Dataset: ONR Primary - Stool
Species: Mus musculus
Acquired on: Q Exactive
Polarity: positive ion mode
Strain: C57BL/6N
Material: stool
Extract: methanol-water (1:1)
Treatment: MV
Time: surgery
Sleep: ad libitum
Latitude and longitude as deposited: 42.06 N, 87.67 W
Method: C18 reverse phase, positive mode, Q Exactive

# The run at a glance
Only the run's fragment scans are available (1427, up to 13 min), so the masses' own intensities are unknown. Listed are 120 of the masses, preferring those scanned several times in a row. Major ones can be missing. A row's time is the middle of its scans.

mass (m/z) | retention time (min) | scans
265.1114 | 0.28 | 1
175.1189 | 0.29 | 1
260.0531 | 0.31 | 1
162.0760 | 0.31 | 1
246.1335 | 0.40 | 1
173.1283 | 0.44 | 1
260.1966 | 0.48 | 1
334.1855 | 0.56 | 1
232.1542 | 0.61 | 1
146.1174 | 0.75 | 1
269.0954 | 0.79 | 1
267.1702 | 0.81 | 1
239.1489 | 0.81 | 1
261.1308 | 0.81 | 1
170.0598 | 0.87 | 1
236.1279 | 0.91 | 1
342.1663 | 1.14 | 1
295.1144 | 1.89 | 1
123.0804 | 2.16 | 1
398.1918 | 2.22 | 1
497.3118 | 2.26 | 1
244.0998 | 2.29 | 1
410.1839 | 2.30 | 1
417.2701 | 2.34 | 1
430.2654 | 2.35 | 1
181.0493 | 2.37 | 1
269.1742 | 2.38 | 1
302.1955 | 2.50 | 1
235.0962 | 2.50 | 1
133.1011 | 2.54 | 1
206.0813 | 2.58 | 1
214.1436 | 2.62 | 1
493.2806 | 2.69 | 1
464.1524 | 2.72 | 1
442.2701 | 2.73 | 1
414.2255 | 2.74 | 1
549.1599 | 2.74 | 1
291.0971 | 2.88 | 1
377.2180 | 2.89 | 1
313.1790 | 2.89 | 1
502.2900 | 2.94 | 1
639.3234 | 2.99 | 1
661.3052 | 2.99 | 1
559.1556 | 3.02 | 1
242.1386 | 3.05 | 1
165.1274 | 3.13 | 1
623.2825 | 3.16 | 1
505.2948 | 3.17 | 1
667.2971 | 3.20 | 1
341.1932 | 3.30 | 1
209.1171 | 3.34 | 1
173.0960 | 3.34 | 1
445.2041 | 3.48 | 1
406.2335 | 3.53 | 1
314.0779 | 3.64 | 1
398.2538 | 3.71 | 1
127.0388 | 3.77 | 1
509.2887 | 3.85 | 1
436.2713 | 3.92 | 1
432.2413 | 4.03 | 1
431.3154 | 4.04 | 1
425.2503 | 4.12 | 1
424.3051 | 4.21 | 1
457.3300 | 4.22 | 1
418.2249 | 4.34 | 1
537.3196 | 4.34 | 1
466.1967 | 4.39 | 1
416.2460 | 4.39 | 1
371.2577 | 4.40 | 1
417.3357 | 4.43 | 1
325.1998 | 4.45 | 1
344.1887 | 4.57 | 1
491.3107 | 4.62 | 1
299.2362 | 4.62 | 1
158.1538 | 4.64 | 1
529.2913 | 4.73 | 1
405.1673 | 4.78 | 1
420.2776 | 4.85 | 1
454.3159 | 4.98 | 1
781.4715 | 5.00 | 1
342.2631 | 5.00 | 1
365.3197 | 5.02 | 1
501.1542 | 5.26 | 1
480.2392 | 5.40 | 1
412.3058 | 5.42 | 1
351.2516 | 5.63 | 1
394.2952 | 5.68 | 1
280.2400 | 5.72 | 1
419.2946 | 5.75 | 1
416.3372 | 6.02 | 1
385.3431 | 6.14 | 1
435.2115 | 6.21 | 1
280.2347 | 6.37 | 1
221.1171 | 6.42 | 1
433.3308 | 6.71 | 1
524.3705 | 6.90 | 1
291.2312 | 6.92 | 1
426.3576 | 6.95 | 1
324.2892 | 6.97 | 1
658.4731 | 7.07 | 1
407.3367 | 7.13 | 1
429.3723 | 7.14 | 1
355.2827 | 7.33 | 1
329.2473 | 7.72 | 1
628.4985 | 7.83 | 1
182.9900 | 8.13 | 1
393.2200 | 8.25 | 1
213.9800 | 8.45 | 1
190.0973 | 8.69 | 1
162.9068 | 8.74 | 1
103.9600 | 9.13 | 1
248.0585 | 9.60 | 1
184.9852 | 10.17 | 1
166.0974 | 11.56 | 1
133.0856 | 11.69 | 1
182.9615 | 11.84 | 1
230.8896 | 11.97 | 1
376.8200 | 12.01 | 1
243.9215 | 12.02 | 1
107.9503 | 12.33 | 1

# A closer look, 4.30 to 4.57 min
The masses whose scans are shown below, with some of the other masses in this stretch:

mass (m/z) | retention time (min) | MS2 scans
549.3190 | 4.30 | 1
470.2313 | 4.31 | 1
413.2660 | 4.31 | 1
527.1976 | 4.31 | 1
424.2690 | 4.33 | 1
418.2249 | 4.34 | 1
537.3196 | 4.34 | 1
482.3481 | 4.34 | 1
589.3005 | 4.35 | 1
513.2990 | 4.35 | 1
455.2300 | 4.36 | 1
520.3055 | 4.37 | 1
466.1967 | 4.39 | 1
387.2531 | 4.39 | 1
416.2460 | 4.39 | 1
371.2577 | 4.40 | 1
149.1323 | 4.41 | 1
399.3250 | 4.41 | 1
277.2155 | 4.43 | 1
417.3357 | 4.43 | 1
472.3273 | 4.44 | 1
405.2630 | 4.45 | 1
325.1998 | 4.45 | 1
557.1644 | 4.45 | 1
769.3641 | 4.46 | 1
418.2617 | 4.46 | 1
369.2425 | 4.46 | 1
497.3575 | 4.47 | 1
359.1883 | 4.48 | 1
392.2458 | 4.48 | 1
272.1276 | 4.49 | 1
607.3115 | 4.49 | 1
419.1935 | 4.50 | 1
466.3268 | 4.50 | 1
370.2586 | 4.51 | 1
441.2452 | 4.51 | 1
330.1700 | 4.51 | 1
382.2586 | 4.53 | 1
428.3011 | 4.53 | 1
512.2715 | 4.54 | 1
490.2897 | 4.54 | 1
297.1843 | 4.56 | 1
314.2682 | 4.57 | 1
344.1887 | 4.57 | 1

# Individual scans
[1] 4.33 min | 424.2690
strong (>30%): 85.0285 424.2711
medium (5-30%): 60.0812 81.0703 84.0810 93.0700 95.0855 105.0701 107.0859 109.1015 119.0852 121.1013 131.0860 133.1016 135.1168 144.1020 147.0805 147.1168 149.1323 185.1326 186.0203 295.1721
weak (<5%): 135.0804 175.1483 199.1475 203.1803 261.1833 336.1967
CAR 16:4;O2, C23H37NO6, [M+H]+; acylcarnitine by its class-specific fragments.
Annotated peaks:
  424.2711: precursor
  336.1967: C22H26NO2+
  199.1475: C15H19+
  185.1326: C14H17+
  175.1483: C13H19+
  149.1323: C11H17+
  147.1168: C11H15+
  147.0805: C10H11O+
  144.1020: C7H14NO2+
  135.1168: C10H15+
  135.0804: C9H11O+
  133.1016: C10H13+
  131.0860: C10H11+
  121.1013: C9H13+
  119.0852: C9H11+
  109.1015: C8H13+
  107.0859: C8H11+
  105.0701: C8H9+
  95.0855: C7H11+
  93.0700: C7H9+
  85.0285: C4H5O2+
  84.0810: C5H10N+
  81.0703: C6H9+
  60.0812: C3H10N+

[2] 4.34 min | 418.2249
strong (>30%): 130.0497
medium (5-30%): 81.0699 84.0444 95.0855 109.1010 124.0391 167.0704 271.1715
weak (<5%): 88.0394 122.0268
Ranked ion formulas (unconfirmed): C20H36NO6S+, score 0.82. Assuming C20H36NO6S+: assigned product ions: 271.1715 C15H27O2S+, 167.0704 C9H11O3+, 130.0497 C5H8NO3+, 124.0391 C6H6NO2+, 122.0268 C3H8NO2S+, 109.1010 C8H13+, 95.0855 C7H11+, 88.0394 C3H6NO2+, 84.0444 C4H6NO+, 81.0699 C6H9+.

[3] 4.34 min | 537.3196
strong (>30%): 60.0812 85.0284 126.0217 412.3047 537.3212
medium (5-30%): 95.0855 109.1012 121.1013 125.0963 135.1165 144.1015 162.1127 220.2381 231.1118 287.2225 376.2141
C25H49N2O8S+; most likely C25H48N2O8S as [M+H]+. No structure assigned. Confidence 0.95. Likely class: Fatty Acyls.
Annotated peaks:
  537.3212: precursor
  412.3047: C23H42NO5+ (loss of C2H7NO3S)
  376.2141: C18H34NO5S+ (loss of C7H15NO3)
  287.2225: C16H31O4+
  231.1118: C13H15N2O2+
  162.1127: C7H16NO3+
  144.1015: C7H14NO2+
  135.1165: C10H15+
  126.0217: C2H8NO3S+
  125.0963: C8H13O+
  121.1013: C9H13+
  109.1012: C8H13+
  95.0855: C7H11+
  85.0284: C4H5O2+
  60.0812: C3H10N+
Candidates for C25H48N2O8S [M+H]+, with the chance of each:
  C[N+](C)(C)CC(CC(=O)[O-])OC(=O)CCCCCCCCCCCCCCC(=O)NCCS(=O)(=O)O (in silico), p=21%
  none of these, p=79%

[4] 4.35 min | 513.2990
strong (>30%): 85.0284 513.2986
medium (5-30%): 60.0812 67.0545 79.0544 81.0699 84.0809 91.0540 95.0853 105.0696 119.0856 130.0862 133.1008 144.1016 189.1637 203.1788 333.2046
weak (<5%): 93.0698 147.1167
Ranked ion formulas (unconfirmed): C26H45N2O6S+, score 0.56. Assuming C26H45N2O6S+: assigned product ions: 333.2046 C20H29O4+, 203.1788 C15H23+, 189.1637 C14H21+, 147.1167 C11H15+, 144.1016 C7H14NO2+, 133.1008 C10H13+, 130.0862 C6H12NO2+, 119.0856 C9H11+, 105.0696 C8H9+, 95.0853 C7H11+, 93.0698 C7H9+, 91.0540 C7H7+, 85.0284 C4H5O2+, 84.0809 C5H10N+, 81.0699 C6H9+, 79.0544 C6H7+, 67.0545 C5H7+, 60.0812 C3H10N+.

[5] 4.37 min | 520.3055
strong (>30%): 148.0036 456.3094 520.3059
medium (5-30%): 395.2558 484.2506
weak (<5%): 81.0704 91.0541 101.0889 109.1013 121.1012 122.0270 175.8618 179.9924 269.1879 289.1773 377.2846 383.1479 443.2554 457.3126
C27H47NNaO5S+; most likely C27H47NO5S as [M+Na]+. No structure assigned. Confidence 0.92.
Annotated peaks:
  520.3059: precursor
  377.2846: C22H42NaOS+ (loss of C5H5NO4)
  289.1773: C16H26NaO3+
  269.1879: C17H26NaO+
  122.0270: C3H8NO2S+
  121.1012: C9H13+
  109.1013: C8H13+
  91.0541: C7H7+
  81.0704: C6H9+
Candidates for C27H47NO5S [M+Na]+, with the chance of each:
  CC(CCC(=O)NCCS(=O)(=O)O)C1CCC2C1(C)CCC1C3(C)CCCCC3CC(O)C12C, p=10%
  COC1CCC2(C)C(CCC3C2CCC2(C)C(C(C)CCC(=O)NCCS(=O)(=O)O)CCC32)C1 (in silico), p=7%
  CC1CCC2(C)C(C1)CC(O)C1C2CCC2(C)C(C(C)CCC(=O)NCCS(=O)(=O)O)CCC12, p=5%
  CC(CCCC(=O)NCCS(=O)(=O)O)C1CCC2C3CCC4CC(O)CCC4(C)C3CCC12C (in silico), p=4%
  CC(CCC(=O)NCCS(=O)(=O)O)C1CCC2C3CC(C)C4CC(O)CCC4(C)C3CCC12C, p=4%
  none of these, p=70%

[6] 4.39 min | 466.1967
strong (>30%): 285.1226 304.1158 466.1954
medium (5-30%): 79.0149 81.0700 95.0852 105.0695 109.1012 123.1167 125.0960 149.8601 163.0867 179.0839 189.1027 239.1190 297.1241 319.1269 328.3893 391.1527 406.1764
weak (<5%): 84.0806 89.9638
Precursor loses C2H4O2 to 406.1764. Low-mass fragments fit 125.0960 C8H13O+, 123.1167 C9H15+, 109.1012 C8H13+, 105.0695 C8H9+, 95.0852 C7H11+, 84.0806 C5H10N+, 81.0700 C6H9+.

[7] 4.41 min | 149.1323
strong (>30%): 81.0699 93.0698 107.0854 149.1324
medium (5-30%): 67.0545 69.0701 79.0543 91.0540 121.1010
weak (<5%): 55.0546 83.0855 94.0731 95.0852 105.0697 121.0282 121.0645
The ion is C11H17+. Confidence 1.00.
Annotated peaks:
  149.1324: precursor
  121.1010: C9H13+ (loss of C2H4)
  107.0854: C8H11+ (loss of C3H6)
  105.0697: C8H9+ (loss of C3H8)
  95.0852: C7H11+ (loss of C4H6)
  93.0698: C7H9+ (loss of C4H8)
  91.0540: C7H7+ (loss of C4H10)
  83.0855: C6H11+ (loss of C5H6)
  81.0699: C6H9+ (loss of C5H8)
  79.0543: C6H7+ (loss of C5H10)
  69.0701: C5H9+ (loss of C6H8)
  67.0545: C5H7+ (loss of C6H10)
  55.0546: C4H7+ (loss of C7H10)

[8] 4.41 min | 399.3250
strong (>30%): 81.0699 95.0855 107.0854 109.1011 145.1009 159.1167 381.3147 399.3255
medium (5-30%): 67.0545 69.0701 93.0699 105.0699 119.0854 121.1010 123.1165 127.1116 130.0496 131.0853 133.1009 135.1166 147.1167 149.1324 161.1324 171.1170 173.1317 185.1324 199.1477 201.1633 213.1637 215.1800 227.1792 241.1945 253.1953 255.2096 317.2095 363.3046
The ion is C27H43O2+. Confidence 1.00. Likely class: Steroids and steroid derivatives.
Annotated peaks:
  399.3255: precursor
  381.3147: C27H41O+ (loss of H2O)
  363.3046: C27H39+ (loss of 2 H2O)
  255.2096: C19H27+ (loss of C8H16O2)
  253.1953: C19H25+ (loss of C8H18O2)
  241.1945: C18H25+ (loss of C9H18O2)
  227.1792: C17H23+ (loss of C10H20O2)
  215.1800: C16H23+ (loss of C11H20O2)
  213.1637: C16H21+ (loss of C11H22O2)
  201.1633: C15H21+ (loss of C12H22O2)
  199.1477: C15H19+
  185.1324: C14H17+
  173.1317: C13H17+
  171.1170: C13H15+
  161.1324: C12H17+
  159.1167: C12H15+
  149.1324: C11H17+
  147.1167: C11H15+
  145.1009: C11H13+
  135.1166: C10H15+
  133.1009: C10H13+
  131.0853: C10H11+
  127.1116: C8H15O+
  123.1165: C9H15+
  121.1010: C9H13+
  119.0854: C9H11+
  109.1011: C8H13+
  107.0854: C8H11+
  105.0699: C8H9+
  95.0855: C7H11+
  93.0699: C7H9+
  81.0699: C6H9+
  69.0701: C5H9+
  67.0545: C5H7+

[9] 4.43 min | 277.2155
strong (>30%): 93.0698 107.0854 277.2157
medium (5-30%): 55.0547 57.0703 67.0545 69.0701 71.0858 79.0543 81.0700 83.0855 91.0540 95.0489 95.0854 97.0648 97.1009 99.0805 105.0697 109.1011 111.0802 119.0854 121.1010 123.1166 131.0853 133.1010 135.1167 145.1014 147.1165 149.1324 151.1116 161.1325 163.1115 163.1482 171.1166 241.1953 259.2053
The ion is C18H29O2+. Confidence 1.00.
Annotated peaks:
  277.2157: precursor
  259.2053: C18H27O+ (loss of H2O)
  241.1953: C18H25+ (loss of 2 H2O)
  163.1482: C12H19+ (loss of C6H10O2)
  163.1115: C11H15O+ (loss of C7H14O)
  161.1325: C12H17+ (loss of C6H12O2)
  151.1116: C10H15O+ (loss of C8H14O)
  149.1324: C11H17+ (loss of C7H12O2)
  147.1165: C11H15+ (loss of C7H14O2)
  145.1014: C11H13+ (loss of C7H16O2)
  135.1167: C10H15+ (loss of C8H14O2)
  133.1010: C10H13+ (loss of C8H16O2)
  131.0853: C10H11+ (loss of C8H18O2)
  123.1166: C9H15+ (loss of C9H14O2)
  121.1010: C9H13+ (loss of C9H16O2)
  119.0854: C9H11+ (loss of C9H18O2)
  111.0802: C7H11O+ (loss of C11H18O)
  109.1011: C8H13+ (loss of C10H16O2)
  107.0854: C8H11+ (loss of C10H18O2)
  105.0697: C8H9+ (loss of C10H20O2)
  99.0805: C6H11O+ (loss of C12H18O)
  97.1009: C7H13+ (loss of C11H16O2)
  97.0648: C6H9O+ (loss of C12H20O)
  95.0854: C7H11+ (loss of C11H18O2)
  95.0489: C6H7O+ (loss of C12H22O)
  93.0698: C7H9+ (loss of C11H20O2)
  91.0540: C7H7+ (loss of C11H22O2)
  83.0855: C6H11+ (loss of C12H18O2)
  81.0700: C6H9+ (loss of C12H20O2)
  79.0543: C6H7+ (loss of C12H22O2)
  71.0858: C5H11+
  69.0701: C5H9+
  67.0545: C5H7+
  57.0703: C4H9+
  55.0547: C4H7+

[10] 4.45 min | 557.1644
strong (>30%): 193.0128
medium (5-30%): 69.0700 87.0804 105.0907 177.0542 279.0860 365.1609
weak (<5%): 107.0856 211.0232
Ion C28H29O12+; neutral C28H28O12, RDBE 15; structure open.
Annotated peaks:
  279.0860: C14H15O6+
  211.0232: C9H7O6+
  193.0128: C9H5O5+
  177.0542: C10H9O3+
  107.0856: C8H11+
  105.0907: C5H13O2+
  87.0804: C5H11O+
  69.0700: C5H9+

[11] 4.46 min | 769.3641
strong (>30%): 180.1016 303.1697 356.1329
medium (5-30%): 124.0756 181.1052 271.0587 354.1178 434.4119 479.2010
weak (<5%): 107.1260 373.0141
C39H53N4O12+; most likely C39H52N4O12 as [M+H]+. No structure assigned. Confidence 0.75. Likely class: Tetrapyrroles and derivatives.
Annotated peaks:
  479.2010: C23H31N2O9+
  356.1329: C16H22NO8+
  354.1178: C16H20NO8+
  303.1697: C17H23N2O3+
  180.1016: C10H14NO2+
  124.0756: C7H10NO+

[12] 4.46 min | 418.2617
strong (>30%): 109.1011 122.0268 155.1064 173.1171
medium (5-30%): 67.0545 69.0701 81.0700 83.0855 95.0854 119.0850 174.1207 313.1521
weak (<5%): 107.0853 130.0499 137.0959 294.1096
C21H40NO5S+; most likely C21H39NO5S as [M+H]+. No structure assigned. Confidence 0.91. Likely class: Fatty Acyls.
Annotated peaks:
  173.1171: C9H17O3+
  155.1064: C9H15O2+
  137.0959: C9H13O+
  130.0499: C5H8NO3+
  122.0268: C3H8NO2S+
  119.0850: C9H11+
  109.1011: C8H13+
  107.0853: C8H11+
  95.0854: C7H11+
  83.0855: C6H11+
  81.0700: C6H9+
  69.0701: C5H9+
  67.0545: C5H7+

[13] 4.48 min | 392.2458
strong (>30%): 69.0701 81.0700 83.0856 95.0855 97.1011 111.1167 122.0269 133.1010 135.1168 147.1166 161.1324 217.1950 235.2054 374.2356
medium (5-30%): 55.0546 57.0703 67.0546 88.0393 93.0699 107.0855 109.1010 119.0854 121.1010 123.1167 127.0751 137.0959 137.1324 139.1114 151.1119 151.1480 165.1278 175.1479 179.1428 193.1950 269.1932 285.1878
Level 4: C19H37NO5S | [M+H]+.
Annotated peaks:
  374.2356: C19H36NO4S+ (loss of H2O)
  285.1878: C16H29O2S+ (loss of C3H9NO3)
  269.1932: C16H29OS+ (loss of C3H9NO4)
  235.2054: C16H27O+
  217.1950: C16H25+
  193.1950: C14H25+ (loss of C5H13NO5S)
  179.1428: C12H19O+
  175.1479: C13H19+
  165.1278: C11H17O+
  161.1324: C12H17+
  151.1480: C11H19+
  151.1119: C10H15O+
  147.1166: C11H15+
  139.1114: C9H15O+
  137.1324: C10H17+
  137.0959: C9H13O+
  135.1168: C10H15+
  133.1010: C10H13+
  127.0751: C7H11O2+
  123.1167: C9H15+
  122.0269: C3H8NO2S+
  121.1010: C9H13+
  119.0854: C9H11+
  111.1167: C8H15+
  109.1010: C8H13+
  107.0855: C8H11+
  97.1011: C7H13+
  95.0855: C7H11+
  93.0699: C7H9+
  88.0393: C3H6NO2+
  83.0856: C6H11+
  81.0700: C6H9+
  69.0701: C5H9+
  67.0546: C5H7+
  57.0703: C4H9+
  55.0546: C4H7+

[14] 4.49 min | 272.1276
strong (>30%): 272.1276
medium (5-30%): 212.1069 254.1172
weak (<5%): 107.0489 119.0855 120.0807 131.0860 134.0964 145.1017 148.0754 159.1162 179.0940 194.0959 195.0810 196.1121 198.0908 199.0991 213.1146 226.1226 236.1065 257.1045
C16H18NO3+; most likely C16H17NO3 as [M+H]+. No structure assigned. Confidence 0.84.
Annotated peaks:
  272.1276: precursor
  257.1045: C15H15NO3+•
  254.1172: C16H16NO2+ (loss of H2O)
  236.1065: C16H14NO+ (loss of 2 H2O)
  226.1226: C15H16NO+ (loss of CH2O2)
  212.1069: C14H14NO+ (loss of C2H4O2)
  198.0908: C13H12NO+ (loss of C3H6O2)
  196.1121: C14H14N+ (loss of C2H4O3)
  195.0810: C14H11O+ (loss of C2H7NO2)
  194.0959: C14H12N+ (loss of C2H6O3)
  179.0940: C10H13NO2+•
  159.1162: C12H15+ (loss of C4H3NO3)
  148.0754: C9H10NO+ (loss of C7H8O2)
  145.1017: C11H13+ (loss of C5H5NO3)
  134.0964: C9H12N+ (loss of C7H6O3)
  131.0860: C10H11+ (loss of C6H7NO3)
  120.0807: C8H10N+ (loss of C8H8O3)
  119.0855: C9H11+ (loss of C7H7NO3)
  107.0489: C7H7O+ (loss of C9H11NO2)

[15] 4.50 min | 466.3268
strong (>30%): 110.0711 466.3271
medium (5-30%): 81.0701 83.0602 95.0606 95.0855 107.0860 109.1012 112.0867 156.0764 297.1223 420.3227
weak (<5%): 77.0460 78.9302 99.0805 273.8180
The ion is C25H44N3O5+. Confidence 0.99.
Annotated peaks:
  466.3271: precursor
  420.3227: C24H42N3O3+ (loss of CH2O2)
  156.0764: C6H10N3O2+
  112.0867: C5H10N3+
  110.0711: C5H8N3+
  109.1012: C8H13+
  107.0860: C8H11+
  99.0805: C6H11O+
  95.0855: C7H11+
  95.0606: C5H7N2+
  83.0602: C4H7N2+
  81.0701: C6H9+

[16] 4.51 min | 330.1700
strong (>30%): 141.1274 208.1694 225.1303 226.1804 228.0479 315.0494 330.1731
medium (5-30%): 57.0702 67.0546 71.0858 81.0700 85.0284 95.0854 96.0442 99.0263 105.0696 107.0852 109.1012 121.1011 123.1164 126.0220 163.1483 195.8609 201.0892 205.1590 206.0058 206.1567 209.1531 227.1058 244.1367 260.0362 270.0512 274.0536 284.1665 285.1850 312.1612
Low-mass fragments fit 163.1483 C12H19+, 141.1274 C9H17O+, 123.1164 C9H15+, 121.1011 C9H13+, 109.1012 C8H13+, 107.0852 C8H11+, 105.0696 C8H9+, 96.0442 C5H6NO+, 95.0854 C7H11+, 85.0284 C4H5O2+, 81.0700 C6H9+, 71.0858 C5H11+, 67.0546 C5H7+, 57.0702 C4H9+.

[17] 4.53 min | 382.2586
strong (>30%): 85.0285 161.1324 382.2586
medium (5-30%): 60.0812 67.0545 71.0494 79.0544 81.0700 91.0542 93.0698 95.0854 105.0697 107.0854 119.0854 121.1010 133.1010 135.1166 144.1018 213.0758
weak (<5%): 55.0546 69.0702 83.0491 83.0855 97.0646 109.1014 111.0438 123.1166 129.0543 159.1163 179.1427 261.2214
Lipid: CAR 14:3;O (C21H35NO5, [M+H]+).
Annotated peaks:
  382.2586: precursor
  261.2214: C18H29O+ (loss of C3H7NO4)
  213.0758: C10H13O5+ (loss of C11H23N)
  179.1427: C12H19O+
  161.1324: C12H17+
  159.1163: C12H15+
  144.1018: C7H14NO2+
  135.1166: C10H15+
  133.1010: C10H13+
  129.0543: C6H9O3+
  123.1166: C9H15+
  121.1010: C9H13+
  119.0854: C9H11+
  111.0438: C6H7O2+
  109.1014: C8H13+
  107.0854: C8H11+
  105.0697: C8H9+
  97.0646: C6H9O+
  95.0854: C7H11+
  93.0698: C7H9+
  91.0542: C7H7+
  85.0285: C4H5O2+
  83.0855: C6H11+
  83.0491: C5H7O+
  81.0700: C6H9+
  79.0544: C6H7+
  71.0494: C4H7O+
  69.0702: C5H9+
  67.0545: C5H7+
  60.0812: C3H10N+
  55.0546: C4H7+

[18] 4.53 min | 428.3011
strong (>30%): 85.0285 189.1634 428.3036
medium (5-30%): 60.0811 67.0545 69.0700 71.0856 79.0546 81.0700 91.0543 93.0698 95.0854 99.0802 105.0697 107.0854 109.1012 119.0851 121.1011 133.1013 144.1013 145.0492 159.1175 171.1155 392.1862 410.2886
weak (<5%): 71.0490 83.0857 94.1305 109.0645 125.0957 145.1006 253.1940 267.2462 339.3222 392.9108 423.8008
Level 3: CAR 16:2;O2 | C23H41NO6 | [M+H]+.
Annotated peaks:
  428.3036: precursor
  410.2886: C23H40NO5+ (loss of H2O)
  189.1634: C14H21+
  159.1175: C12H15+
  145.1006: C11H13+
  145.0492: C6H9O4+
  144.1013: C7H14NO2+
  133.1013: C10H13+
  125.0957: C8H13O+
  121.1011: C9H13+
  119.0851: C9H11+
  109.1012: C8H13+
  109.0645: C7H9O+
  107.0854: C8H11+
  105.0697: C8H9+
  99.0802: C6H11O+
  95.0854: C7H11+
  93.0698: C7H9+
  91.0543: C7H7+
  85.0285: C4H5O2+
  83.0857: C6H11+
  81.0700: C6H9+
  79.0546: C6H7+
  71.0856: C5H11+
  71.0490: C4H7O+
  69.0700: C5H9+
  67.0545: C5H7+
  60.0811: C3H10N+

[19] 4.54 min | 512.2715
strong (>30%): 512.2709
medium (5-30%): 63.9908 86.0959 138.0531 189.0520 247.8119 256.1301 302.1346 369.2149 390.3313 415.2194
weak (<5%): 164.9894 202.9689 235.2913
C26H39N3NaO6+; most likely C26H39N3O6 as [M+Na]+. No structure assigned. Confidence 0.92. Likely class: Carboxylic acids and derivatives.
Annotated peaks:
  512.2709: precursor
  415.2194: C21H32N2NaO5+ (loss of C5H7NO)
  369.2149: C20H30N2NaO3+ (loss of C6H9NO3)
  302.1346: C12H20N3O6+
  189.0520: C9H10NaO3+
  138.0531: C5H9NNaO2+
  86.0959: C5H12N+

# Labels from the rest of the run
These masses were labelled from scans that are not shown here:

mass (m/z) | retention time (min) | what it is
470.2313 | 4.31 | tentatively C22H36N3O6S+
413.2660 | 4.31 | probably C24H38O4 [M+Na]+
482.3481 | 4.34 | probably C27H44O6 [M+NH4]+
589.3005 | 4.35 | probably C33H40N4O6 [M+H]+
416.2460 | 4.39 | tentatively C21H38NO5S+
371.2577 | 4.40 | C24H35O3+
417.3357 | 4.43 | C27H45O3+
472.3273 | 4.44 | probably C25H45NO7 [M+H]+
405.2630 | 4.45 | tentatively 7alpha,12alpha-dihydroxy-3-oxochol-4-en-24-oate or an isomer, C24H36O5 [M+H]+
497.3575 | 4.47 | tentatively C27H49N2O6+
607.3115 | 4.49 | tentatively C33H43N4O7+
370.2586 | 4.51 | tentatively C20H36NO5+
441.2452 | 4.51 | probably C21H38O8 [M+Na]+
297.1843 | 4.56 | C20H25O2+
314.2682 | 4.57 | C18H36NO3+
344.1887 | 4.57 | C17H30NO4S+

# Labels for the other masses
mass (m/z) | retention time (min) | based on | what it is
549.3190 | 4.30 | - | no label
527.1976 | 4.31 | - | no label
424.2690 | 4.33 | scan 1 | CAR 16:4;O2, C23H37NO6 [M+H]+
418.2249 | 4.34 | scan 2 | no label
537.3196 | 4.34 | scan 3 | probably C25H48N2O8S [M+H]+
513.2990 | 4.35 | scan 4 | no label
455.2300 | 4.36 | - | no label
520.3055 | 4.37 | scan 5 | probably C27H47NO5S [M+Na]+
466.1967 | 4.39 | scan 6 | no label
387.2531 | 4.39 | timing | probably [M+H-H2O]+ of the molecule that gives 405.2630 (C24H36O5)
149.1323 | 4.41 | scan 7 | C11H17+
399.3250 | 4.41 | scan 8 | C27H43O2+
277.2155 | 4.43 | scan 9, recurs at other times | C18H29O2+ (perhaps background, or a peak's tail)
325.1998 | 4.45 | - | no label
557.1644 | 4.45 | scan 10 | C28H29O12+
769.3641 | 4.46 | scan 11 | probably C39H52N4O12 [M+H]+
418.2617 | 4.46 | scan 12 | probably C21H39NO5S [M+H]+
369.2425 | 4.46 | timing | probably [M+H-2H2O]+ of the molecule that gives 405.2630 (C24H36O5)
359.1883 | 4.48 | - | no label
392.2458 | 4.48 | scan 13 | probably C19H37NO5S [M+H]+
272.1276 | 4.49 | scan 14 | probably C16H17NO3 [M+H]+
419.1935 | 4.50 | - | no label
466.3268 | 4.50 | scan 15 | C25H44N3O5+
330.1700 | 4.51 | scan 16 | no label
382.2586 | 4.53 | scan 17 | CAR 14:3;O, C21H35NO5 [M+H]+
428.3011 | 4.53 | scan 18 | CAR 16:2;O2, C23H41NO6 [M+H]+
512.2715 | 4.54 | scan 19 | probably C26H39N3O6 [M+Na]+
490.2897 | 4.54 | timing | probably [M+H]+ of the molecule that gives 512.2715 (C26H39N3O6)

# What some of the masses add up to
- At 4.45 min, 3 masses probably come from one molecule, tentatively 7alpha,12alpha-dihydroxy-3-oxochol-4-en-24-oate or an isomer (C24H36O5): 405.2630 [M+H]+, 387.2531 [M+H-H2O]+ and 369.2425 [M+H-2H2O]+.
- At 4.54 min, 2 masses probably come from one molecule, C26H39N3O6: 512.2715 [M+Na]+ and 490.2897 [M+H]+.